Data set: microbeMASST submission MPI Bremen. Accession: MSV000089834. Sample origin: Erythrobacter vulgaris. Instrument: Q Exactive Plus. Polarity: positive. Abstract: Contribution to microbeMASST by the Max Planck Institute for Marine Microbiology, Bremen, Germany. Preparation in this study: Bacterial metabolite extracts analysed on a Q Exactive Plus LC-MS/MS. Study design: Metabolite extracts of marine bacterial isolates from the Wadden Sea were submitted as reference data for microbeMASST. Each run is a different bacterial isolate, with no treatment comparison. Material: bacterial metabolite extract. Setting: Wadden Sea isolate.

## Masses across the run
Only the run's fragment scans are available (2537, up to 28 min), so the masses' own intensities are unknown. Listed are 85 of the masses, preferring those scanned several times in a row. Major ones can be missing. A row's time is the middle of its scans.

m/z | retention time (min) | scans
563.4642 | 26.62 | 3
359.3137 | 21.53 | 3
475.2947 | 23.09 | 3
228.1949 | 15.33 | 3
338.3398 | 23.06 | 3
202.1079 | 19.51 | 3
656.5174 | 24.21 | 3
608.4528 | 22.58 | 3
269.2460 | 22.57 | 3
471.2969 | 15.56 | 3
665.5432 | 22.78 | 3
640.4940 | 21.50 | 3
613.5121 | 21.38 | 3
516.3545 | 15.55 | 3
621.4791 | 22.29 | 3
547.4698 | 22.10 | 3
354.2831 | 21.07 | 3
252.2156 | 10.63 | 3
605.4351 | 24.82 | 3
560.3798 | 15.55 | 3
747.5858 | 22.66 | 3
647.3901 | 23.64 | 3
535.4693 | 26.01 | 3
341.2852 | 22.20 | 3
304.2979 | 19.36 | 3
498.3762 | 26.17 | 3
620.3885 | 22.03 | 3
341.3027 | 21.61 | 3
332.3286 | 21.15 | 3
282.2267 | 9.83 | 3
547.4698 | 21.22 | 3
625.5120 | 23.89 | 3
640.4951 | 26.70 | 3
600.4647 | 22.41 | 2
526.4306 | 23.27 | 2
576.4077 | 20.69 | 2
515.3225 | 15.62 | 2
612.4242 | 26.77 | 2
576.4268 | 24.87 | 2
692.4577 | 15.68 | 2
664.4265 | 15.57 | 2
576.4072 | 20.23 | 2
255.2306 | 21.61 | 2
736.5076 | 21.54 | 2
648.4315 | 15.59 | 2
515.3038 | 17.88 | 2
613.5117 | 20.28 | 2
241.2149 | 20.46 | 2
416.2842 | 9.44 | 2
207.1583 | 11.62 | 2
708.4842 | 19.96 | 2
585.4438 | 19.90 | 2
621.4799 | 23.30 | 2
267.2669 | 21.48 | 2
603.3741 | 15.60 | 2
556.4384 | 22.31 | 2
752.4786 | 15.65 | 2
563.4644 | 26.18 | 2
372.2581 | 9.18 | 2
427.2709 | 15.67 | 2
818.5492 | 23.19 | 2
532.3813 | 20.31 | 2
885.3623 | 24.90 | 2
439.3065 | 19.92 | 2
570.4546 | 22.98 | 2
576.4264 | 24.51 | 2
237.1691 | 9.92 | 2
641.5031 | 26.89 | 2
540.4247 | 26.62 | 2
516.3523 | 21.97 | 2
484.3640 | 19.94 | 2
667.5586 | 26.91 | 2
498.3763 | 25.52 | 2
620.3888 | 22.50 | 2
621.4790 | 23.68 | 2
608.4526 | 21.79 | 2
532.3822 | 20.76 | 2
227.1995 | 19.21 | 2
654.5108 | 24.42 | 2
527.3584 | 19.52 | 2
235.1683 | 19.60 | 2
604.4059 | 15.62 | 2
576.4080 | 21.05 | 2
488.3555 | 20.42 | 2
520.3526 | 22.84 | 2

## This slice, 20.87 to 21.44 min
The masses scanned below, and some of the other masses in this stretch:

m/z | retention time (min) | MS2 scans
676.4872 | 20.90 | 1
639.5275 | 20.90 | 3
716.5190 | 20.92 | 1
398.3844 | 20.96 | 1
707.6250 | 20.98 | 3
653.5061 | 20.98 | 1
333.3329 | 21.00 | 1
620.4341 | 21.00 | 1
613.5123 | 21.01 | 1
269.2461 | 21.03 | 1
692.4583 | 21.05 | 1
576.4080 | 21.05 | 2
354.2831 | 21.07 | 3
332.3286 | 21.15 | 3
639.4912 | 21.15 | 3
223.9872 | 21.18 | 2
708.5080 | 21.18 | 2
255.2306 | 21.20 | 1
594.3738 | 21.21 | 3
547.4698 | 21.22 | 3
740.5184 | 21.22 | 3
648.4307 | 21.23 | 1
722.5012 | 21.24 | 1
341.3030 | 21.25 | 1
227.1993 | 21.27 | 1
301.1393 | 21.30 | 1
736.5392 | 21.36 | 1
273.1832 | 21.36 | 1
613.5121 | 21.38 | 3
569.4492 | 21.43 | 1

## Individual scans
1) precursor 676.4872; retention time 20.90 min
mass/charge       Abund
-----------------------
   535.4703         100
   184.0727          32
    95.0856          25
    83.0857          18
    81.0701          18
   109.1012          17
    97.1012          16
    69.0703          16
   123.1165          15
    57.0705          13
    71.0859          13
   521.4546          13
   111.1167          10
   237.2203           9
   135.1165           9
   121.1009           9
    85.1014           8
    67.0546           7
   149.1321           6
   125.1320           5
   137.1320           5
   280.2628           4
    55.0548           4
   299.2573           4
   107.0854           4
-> Ion formula C36H71NO8P+; adduct and structure open.
Peak assignments:
55.0548 C4H7+
57.0705 C4H9+
67.0546 C5H7+
69.0703 C5H9+
71.0859 C5H11+
81.0701 C6H9+
83.0857 C6H11+
85.1014 C6H13+
95.0856 C7H11+
97.1012 C7H13+
109.1012 C8H13+
111.1167 C8H15+
121.1009 C9H13+
123.1165 C9H15+
125.1320 C9H17+
135.1165 C10H15+
137.1320 C10H17+
149.1321 C11H17+
184.0727 C5H15NO4P+
237.2203 C16H29O+
280.2628 C18H34NO+
299.2573 C18H35O3+
521.4546 C33H61O4+
535.4703 C34H63O4+

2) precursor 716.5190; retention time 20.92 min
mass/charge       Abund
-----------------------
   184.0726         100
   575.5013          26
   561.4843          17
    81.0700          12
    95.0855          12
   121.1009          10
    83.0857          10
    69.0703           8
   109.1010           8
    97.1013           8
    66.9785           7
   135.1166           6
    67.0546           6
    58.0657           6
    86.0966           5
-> Ion formula C39H75NO8P+; adduct and structure open.
Peak assignments:
58.0657 C3H8N+
67.0546 C5H7+
69.0703 C5H9+
81.0700 C6H9+
83.0857 C6H11+
86.0966 C5H12N+
95.0855 C7H11+
97.1013 C7H13+
109.1010 C8H13+
121.1009 C9H13+
135.1166 C10H15+
184.0726 C5H15NO4P+
575.5013 C37H67O4+

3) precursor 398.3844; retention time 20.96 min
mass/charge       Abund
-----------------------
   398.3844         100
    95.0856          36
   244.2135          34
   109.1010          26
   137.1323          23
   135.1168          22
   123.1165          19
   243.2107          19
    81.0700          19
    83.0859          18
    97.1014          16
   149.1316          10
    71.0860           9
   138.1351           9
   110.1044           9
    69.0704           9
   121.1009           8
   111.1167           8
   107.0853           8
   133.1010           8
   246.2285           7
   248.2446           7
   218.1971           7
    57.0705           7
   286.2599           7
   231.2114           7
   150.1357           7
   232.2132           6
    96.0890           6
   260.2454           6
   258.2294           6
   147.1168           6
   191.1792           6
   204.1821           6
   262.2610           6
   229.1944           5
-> Ion formula C29H49+; adduct and structure open. What was isolated is the M+1 isotope of that ion.

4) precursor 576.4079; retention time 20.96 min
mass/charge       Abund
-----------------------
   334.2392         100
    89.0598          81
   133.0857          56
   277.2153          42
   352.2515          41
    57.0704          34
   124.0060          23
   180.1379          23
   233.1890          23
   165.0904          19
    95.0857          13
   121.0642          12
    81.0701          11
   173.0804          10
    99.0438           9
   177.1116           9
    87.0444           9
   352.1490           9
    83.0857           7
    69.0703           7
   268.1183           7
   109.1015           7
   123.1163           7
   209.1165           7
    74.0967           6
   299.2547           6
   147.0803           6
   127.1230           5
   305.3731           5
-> Ion formula C30H58NO9+; adduct and structure open. This scan alone may not settle the call.
Peak assignments:
57.0704 C4H9+
69.0703 C5H9+
81.0701 C6H9+
83.0857 C6H11+
87.0444 C4H7O2+
89.0598 C4H9O2+
95.0857 C7H11+
99.0438 C5H7O2+
109.1015 C8H13+
121.0642 C8H9O+
123.1163 C9H15+
133.0857 C6H13O3+
147.0803 C10H11O+
165.0904 C10H13O2+
173.0804 C8H13O4+
177.1116 C8H17O4+
180.1379 C11H18NO+
209.1165 C12H17O3+
233.1890 C16H25O+
268.1183 C13H18NO5+
277.2153 C18H29O2+

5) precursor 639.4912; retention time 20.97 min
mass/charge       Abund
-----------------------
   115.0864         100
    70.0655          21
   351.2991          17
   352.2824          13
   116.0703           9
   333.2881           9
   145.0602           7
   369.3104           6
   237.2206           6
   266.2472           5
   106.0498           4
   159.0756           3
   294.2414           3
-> [M+H]+ of C36H66N2O7; a weak lead is CC(C)CCCCCCCC=CCCC(=O)OC(CCCCCCCCCCC(C)C)CC(=O)NCC(=O)NC(CO)C(=O)O or something close to it.
Peak assignments:
70.0655 C4H8N+
115.0864 C5H11N2O+
116.0703 C5H10NO2+
145.0602 C5H9N2O3+
237.2206 C16H29O+
266.2472 C17H32NO+
333.2881 C21H37N2O+
351.2991 C21H39N2O2+
369.3104 C21H41N2O3+
Ranked candidates for C36H66N2O7 [M+H]+:
35% CC(C)CCCCCCCC=CCCC(=O)OC(CCCCCCCCCCC(C)C)CC(=O)NCC(=O)NC(CO)C(=O)O
5% CCCCCC=CCCCCCCCC(=O)OC(CCCCCCCC)CCCCCCC(=O)NCC(=O)NC(CO)C(=O)O
60% something else

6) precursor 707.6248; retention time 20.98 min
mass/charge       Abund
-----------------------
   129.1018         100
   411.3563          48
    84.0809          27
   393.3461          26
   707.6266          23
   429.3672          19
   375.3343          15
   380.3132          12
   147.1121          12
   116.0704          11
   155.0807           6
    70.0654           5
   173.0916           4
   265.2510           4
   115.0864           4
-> Ion formula probably C43H83N2O5+.
Peak assignments:
70.0654 C4H8N+
84.0809 C5H10N+
116.0704 C5H10NO2+
129.1018 C6H13N2O+
147.1121 C6H15N2O2+
155.0807 C7H11N2O2+
173.0916 C7H13N2O3+
393.3461 C24H45N2O2+
411.3563 C24H47N2O3+
429.3672 C24H49N2O4+
707.6266 C43H83N2O5+ precursor

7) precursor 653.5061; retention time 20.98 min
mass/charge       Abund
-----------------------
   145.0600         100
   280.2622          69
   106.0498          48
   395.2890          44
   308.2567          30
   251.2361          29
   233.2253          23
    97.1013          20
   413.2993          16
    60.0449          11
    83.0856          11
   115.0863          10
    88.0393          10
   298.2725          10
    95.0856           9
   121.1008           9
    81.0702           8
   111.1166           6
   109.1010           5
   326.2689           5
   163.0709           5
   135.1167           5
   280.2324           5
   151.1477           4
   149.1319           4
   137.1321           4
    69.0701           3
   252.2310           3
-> [M+H]+ of C37H68N2O7; a weak lead is CCCCCC=CCCCCCCCC(=O)OC(CCCCCCCC)CCCCCCCC(=O)NCC(=O)NC(CO)C(=O)O or something close to it.
Peak assignments:
60.0449 C2H6NO+
81.0702 C6H9+
83.0856 C6H11+
88.0393 C3H6NO2+
95.0856 C7H11+
97.1013 C7H13+
106.0498 C3H8NO3+
109.1010 C8H13+
111.1166 C8H15+
115.0863 C5H11N2O+
121.1008 C9H13+
135.1167 C10H15+
145.0600 C5H9N2O3+
149.1319 C11H17+
151.1477 C11H19+
163.0709 C5H11N2O4+
233.2253 C17H29+
251.2361 C17H31O+
280.2622 C18H34NO+
298.2725 C18H36NO2+
308.2567 C19H34NO2+
326.2689 C19H36NO3+
395.2890 C22H39N2O4+
413.2993 C22H41N2O5+

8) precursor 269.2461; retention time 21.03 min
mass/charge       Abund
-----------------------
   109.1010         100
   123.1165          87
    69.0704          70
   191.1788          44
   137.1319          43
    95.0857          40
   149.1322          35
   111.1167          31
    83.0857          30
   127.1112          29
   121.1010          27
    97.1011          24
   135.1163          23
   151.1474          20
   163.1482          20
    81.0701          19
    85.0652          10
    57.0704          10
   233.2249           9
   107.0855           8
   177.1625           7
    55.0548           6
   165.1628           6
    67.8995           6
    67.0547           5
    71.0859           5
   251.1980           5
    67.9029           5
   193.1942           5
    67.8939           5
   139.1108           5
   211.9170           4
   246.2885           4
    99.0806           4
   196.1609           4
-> C17H33O2+; most likely C17H32O2 as [M+H]+. No structure assigned.
Peak assignments:
55.0548 C4H7+
57.0704 C4H9+
67.0547 C5H7+
69.0704 C5H9+
71.0859 C5H11+
81.0701 C6H9+
83.0857 C6H11+
85.0652 C5H9O+
95.0857 C7H11+
97.1011 C7H13+
107.0855 C8H11+
109.1010 C8H13+
111.1167 C8H15+
121.1010 C9H13+
123.1165 C9H15+
127.1112 C8H15O+
135.1163 C10H15+
137.1319 C10H17+
139.1108 C9H15O+
151.1474 C11H19+
165.1628 C12H21+
191.1788 C14H23+
193.1942 C14H25+
Ranked candidates for C17H32O2 [M+H]+:
16% CC(O)CC1C(C)(O)CCC2C(C)(C)CCCC21C
84% something else

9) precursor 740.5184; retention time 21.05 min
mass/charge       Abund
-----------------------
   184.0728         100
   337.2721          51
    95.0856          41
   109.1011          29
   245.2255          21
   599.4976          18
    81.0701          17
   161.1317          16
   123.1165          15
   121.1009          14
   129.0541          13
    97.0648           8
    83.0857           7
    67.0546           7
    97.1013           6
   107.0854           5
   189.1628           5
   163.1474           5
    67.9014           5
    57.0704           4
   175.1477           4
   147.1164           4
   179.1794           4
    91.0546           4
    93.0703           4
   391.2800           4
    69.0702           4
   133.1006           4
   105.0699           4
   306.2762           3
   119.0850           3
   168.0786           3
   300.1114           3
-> Ion formula C41H75NO8P+; adduct and structure open.
Peak assignments:
57.0704 C4H9+
67.0546 C5H7+
81.0701 C6H9+
83.0857 C6H11+
95.0856 C7H11+
97.0648 C6H9O+
97.1013 C7H13+
107.0854 C8H11+
109.1011 C8H13+
121.1009 C9H13+
123.1165 C9H15+
129.0541 C6H9O3+
147.1164 C11H15+
161.1317 C12H17+
163.1474 C12H19+
175.1477 C13H19+
184.0728 C5H15NO4P+
189.1628 C14H21+
245.2255 C18H29+
337.2721 C21H37O3+

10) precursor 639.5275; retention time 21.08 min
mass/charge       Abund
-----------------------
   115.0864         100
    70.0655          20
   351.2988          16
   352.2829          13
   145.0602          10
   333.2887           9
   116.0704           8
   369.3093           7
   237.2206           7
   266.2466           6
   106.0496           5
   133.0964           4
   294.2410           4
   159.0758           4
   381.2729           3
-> C37H71N2O6+; most likely C37H70N2O6 as [M+H]+. No structure assigned.
Peak assignments:
70.0655 C4H8N+
106.0496 C3H8NO3+
115.0864 C5H11N2O+
116.0704 C5H10NO2+
133.0964 C5H13N2O2+
145.0602 C5H9N2O3+
237.2206 C16H29O+
266.2466 C17H32NO+
333.2887 C21H37N2O+
351.2988 C21H39N2O2+
352.2829 C21H38NO3+
369.3093 C21H41N2O3+

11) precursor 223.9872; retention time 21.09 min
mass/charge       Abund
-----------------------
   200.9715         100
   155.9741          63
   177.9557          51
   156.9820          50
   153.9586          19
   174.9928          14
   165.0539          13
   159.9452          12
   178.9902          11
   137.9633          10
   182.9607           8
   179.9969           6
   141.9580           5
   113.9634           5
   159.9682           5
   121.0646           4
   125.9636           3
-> Reads as inorganic or metal-containing ion.

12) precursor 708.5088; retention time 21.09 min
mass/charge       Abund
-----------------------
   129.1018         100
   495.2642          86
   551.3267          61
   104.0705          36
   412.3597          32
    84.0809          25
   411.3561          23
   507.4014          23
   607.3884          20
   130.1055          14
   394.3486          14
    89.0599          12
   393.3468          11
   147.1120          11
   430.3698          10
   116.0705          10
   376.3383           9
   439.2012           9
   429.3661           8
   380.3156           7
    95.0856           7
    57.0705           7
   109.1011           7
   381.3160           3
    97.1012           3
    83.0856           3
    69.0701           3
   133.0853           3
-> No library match. Formula: undetermined. Small ions: 147.1120 C6H15N2O2+, 129.1018 C6H13N2O+, 116.0705 C5H10NO2+, 109.1011 C8H13+, 104.0705 C4H10NO2+, 95.0856 C7H11+, 89.0599 C4H9O2+, 84.0809 C5H10N+.

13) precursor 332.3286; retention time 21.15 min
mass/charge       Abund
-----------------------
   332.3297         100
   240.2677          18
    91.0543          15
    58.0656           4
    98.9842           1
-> Benzyl-dimethyl-tetradecylammonium, CCCCCCCCCCCCCC[N+](C)(C)Cc1ccccc1 or a close isomer (C23H42N, [M]+).
Peak assignments:
58.0656 C3H8N+
91.0543 C7H7+
240.2677 C16H34N+
332.3297 C23H42N+ precursor

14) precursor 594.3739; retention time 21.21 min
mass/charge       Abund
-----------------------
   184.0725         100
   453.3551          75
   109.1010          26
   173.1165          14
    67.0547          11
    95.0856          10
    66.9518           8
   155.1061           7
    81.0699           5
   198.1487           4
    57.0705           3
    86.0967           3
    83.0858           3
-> Ion formula C29H57NO9P+; adduct and structure open.
Peak assignments:
67.0547 C5H7+
81.0699 C6H9+
95.0856 C7H11+
109.1010 C8H13+
155.1061 C9H15O2+
173.1165 C9H17O3+
184.0725 C5H15NO4P+
453.3551 C27H49O5+

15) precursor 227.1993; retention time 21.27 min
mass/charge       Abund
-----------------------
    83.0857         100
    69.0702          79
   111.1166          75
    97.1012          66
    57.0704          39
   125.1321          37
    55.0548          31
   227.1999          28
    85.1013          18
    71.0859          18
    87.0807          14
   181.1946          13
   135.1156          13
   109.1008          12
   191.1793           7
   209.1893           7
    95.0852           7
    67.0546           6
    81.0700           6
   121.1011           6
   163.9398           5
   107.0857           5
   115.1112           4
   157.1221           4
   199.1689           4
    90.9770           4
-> C14H27O2+; most likely C14H26O2 as [M+H]+. No structure assigned.
Peak assignments:
55.0548 C4H7+
57.0704 C4H9+
67.0546 C5H7+
69.0702 C5H9+
71.0859 C5H11+
81.0700 C6H9+
83.0857 C6H11+
85.1013 C6H13+
87.0807 C5H11O+
95.0852 C7H11+
97.1012 C7H13+
107.0857 C8H11+
109.1008 C8H13+
111.1166 C8H15+
115.1112 C7H15O+
121.1011 C9H13+
125.1321 C9H17+
157.1221 C9H17O2+
181.1946 C13H25+
191.1793 C14H23+
209.1893 C14H25O+
227.1999 C14H27O2+ precursor

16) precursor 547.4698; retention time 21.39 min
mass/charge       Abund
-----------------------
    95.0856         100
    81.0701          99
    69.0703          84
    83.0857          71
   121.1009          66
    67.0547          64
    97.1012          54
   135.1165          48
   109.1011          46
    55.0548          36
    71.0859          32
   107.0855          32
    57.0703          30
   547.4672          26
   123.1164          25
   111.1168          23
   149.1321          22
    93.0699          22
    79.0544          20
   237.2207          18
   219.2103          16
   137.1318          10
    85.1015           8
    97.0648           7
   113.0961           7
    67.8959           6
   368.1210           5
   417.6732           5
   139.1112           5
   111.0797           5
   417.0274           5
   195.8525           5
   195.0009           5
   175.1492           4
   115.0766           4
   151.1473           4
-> Ion formula C35H63O4+; adduct and structure open. Class: Glycerolipids.
Peak assignments:
55.0548 C4H7+
57.0703 C4H9+
67.0547 C5H7+
69.0703 C5H9+
71.0859 C5H11+
79.0544 C6H7+
81.0701 C6H9+
83.0857 C6H11+
85.1015 C6H13+
93.0699 C7H9+
95.0856 C7H11+
97.0648 C6H9O+
97.1012 C7H13+
107.0855 C8H11+
109.1011 C8H13+
111.0797 C7H11O+
111.1168 C8H15+
113.0961 C7H13O+
121.1009 C9H13+
123.1164 C9H15+
135.1165 C10H15+
137.1318 C10H17+
139.1112 C9H15O+
149.1321 C11H17+
151.1473 C11H19+
219.2103 C16H27+
237.2207 C16H29O+
547.4672 C35H63O4+ precursor

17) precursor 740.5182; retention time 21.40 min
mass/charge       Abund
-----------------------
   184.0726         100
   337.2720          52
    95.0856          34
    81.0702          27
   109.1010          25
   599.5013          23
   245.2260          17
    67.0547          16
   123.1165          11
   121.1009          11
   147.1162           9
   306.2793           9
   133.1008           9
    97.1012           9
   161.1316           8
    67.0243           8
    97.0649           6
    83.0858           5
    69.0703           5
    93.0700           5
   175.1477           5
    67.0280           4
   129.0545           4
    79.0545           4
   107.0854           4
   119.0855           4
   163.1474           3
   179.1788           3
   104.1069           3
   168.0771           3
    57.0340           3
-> Ion formula C41H75NO8P+; adduct and structure open. This scan alone may not settle the call.
Peak assignments:
67.0547 C5H7+
69.0703 C5H9+
81.0702 C6H9+
83.0858 C6H11+
93.0700 C7H9+
95.0856 C7H11+
97.0649 C6H9O+
97.1012 C7H13+
109.1010 C8H13+
121.1009 C9H13+
123.1165 C9H15+
129.0545 C6H9O3+
133.1008 C10H13+
147.1162 C11H15+
161.1316 C12H17+
175.1477 C13H19+
184.0726 C5H15NO4P+
245.2260 C18H29+
306.2793 C20H36NO+
337.2720 C21H37O3+
599.5013 C39H67O4+

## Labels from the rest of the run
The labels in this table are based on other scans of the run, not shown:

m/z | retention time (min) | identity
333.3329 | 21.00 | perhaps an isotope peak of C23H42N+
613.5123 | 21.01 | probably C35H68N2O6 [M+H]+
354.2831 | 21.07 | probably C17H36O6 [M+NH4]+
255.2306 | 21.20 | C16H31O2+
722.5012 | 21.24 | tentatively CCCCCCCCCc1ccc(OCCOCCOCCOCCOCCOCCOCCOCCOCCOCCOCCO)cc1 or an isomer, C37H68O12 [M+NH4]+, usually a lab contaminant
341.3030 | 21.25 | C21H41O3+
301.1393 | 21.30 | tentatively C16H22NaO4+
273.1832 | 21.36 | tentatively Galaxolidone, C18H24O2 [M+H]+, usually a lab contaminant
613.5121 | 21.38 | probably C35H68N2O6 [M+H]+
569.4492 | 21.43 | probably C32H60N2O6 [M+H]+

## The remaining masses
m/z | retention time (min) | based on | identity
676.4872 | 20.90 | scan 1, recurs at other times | C36H71NO8P+ (perhaps background, or a peak's tail)
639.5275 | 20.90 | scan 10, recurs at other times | probably C37H70N2O6 [M+H]+ (perhaps background, or a peak's tail)
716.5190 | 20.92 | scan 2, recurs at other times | C39H75NO8P+ (perhaps background, or a peak's tail)
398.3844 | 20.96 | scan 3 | perhaps an isotope peak of C29H49+
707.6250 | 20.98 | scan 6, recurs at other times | tentatively C43H83N2O5+ (perhaps background, or a peak's tail)
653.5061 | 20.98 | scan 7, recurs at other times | tentatively CCCCCC=CCCCCCCCC(=O)OC(CCCCCCCC)CCCCCCCC(=O)NCC(=O)NC(CO)C(=O)O or an isomer, C37H68N2O7 [M+H]+ (perhaps background, or a peak's tail)
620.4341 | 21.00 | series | probably an ethoxylated polymer, in a series with steps of C2H4O
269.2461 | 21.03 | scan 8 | probably C17H32O2 [M+H]+
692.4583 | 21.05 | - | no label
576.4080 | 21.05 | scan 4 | probably C30H58NO9+, in a PEG-type series, so probably a contaminant
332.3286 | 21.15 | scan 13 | Benzyl-dimethyl-tetradecylammonium or an isomer, C23H42N [M]+, usually a lab contaminant
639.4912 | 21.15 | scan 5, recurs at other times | tentatively CC(C)CCCCCCCC=CCCC(=O)OC(CCCCCCCCCCC(C)C)CC(=O)NCC(=O)NC(CO)C(=O)O or an isomer, C36H66N2O7 [M+H]+ (perhaps background, or a peak's tail)
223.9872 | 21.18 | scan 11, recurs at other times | probably an inorganic or metal-containing ion (perhaps background, or a peak's tail)
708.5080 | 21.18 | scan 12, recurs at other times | no label (perhaps background, or a peak's tail)
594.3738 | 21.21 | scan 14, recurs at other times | C29H57NO9P+ (perhaps background, or a peak's tail)
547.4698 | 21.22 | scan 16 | C35H63O4+
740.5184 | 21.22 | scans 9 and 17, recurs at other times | C41H75NO8P+ (perhaps background, or a peak's tail)
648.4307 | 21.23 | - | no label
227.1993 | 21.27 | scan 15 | probably C14H26O2 [M+H]+
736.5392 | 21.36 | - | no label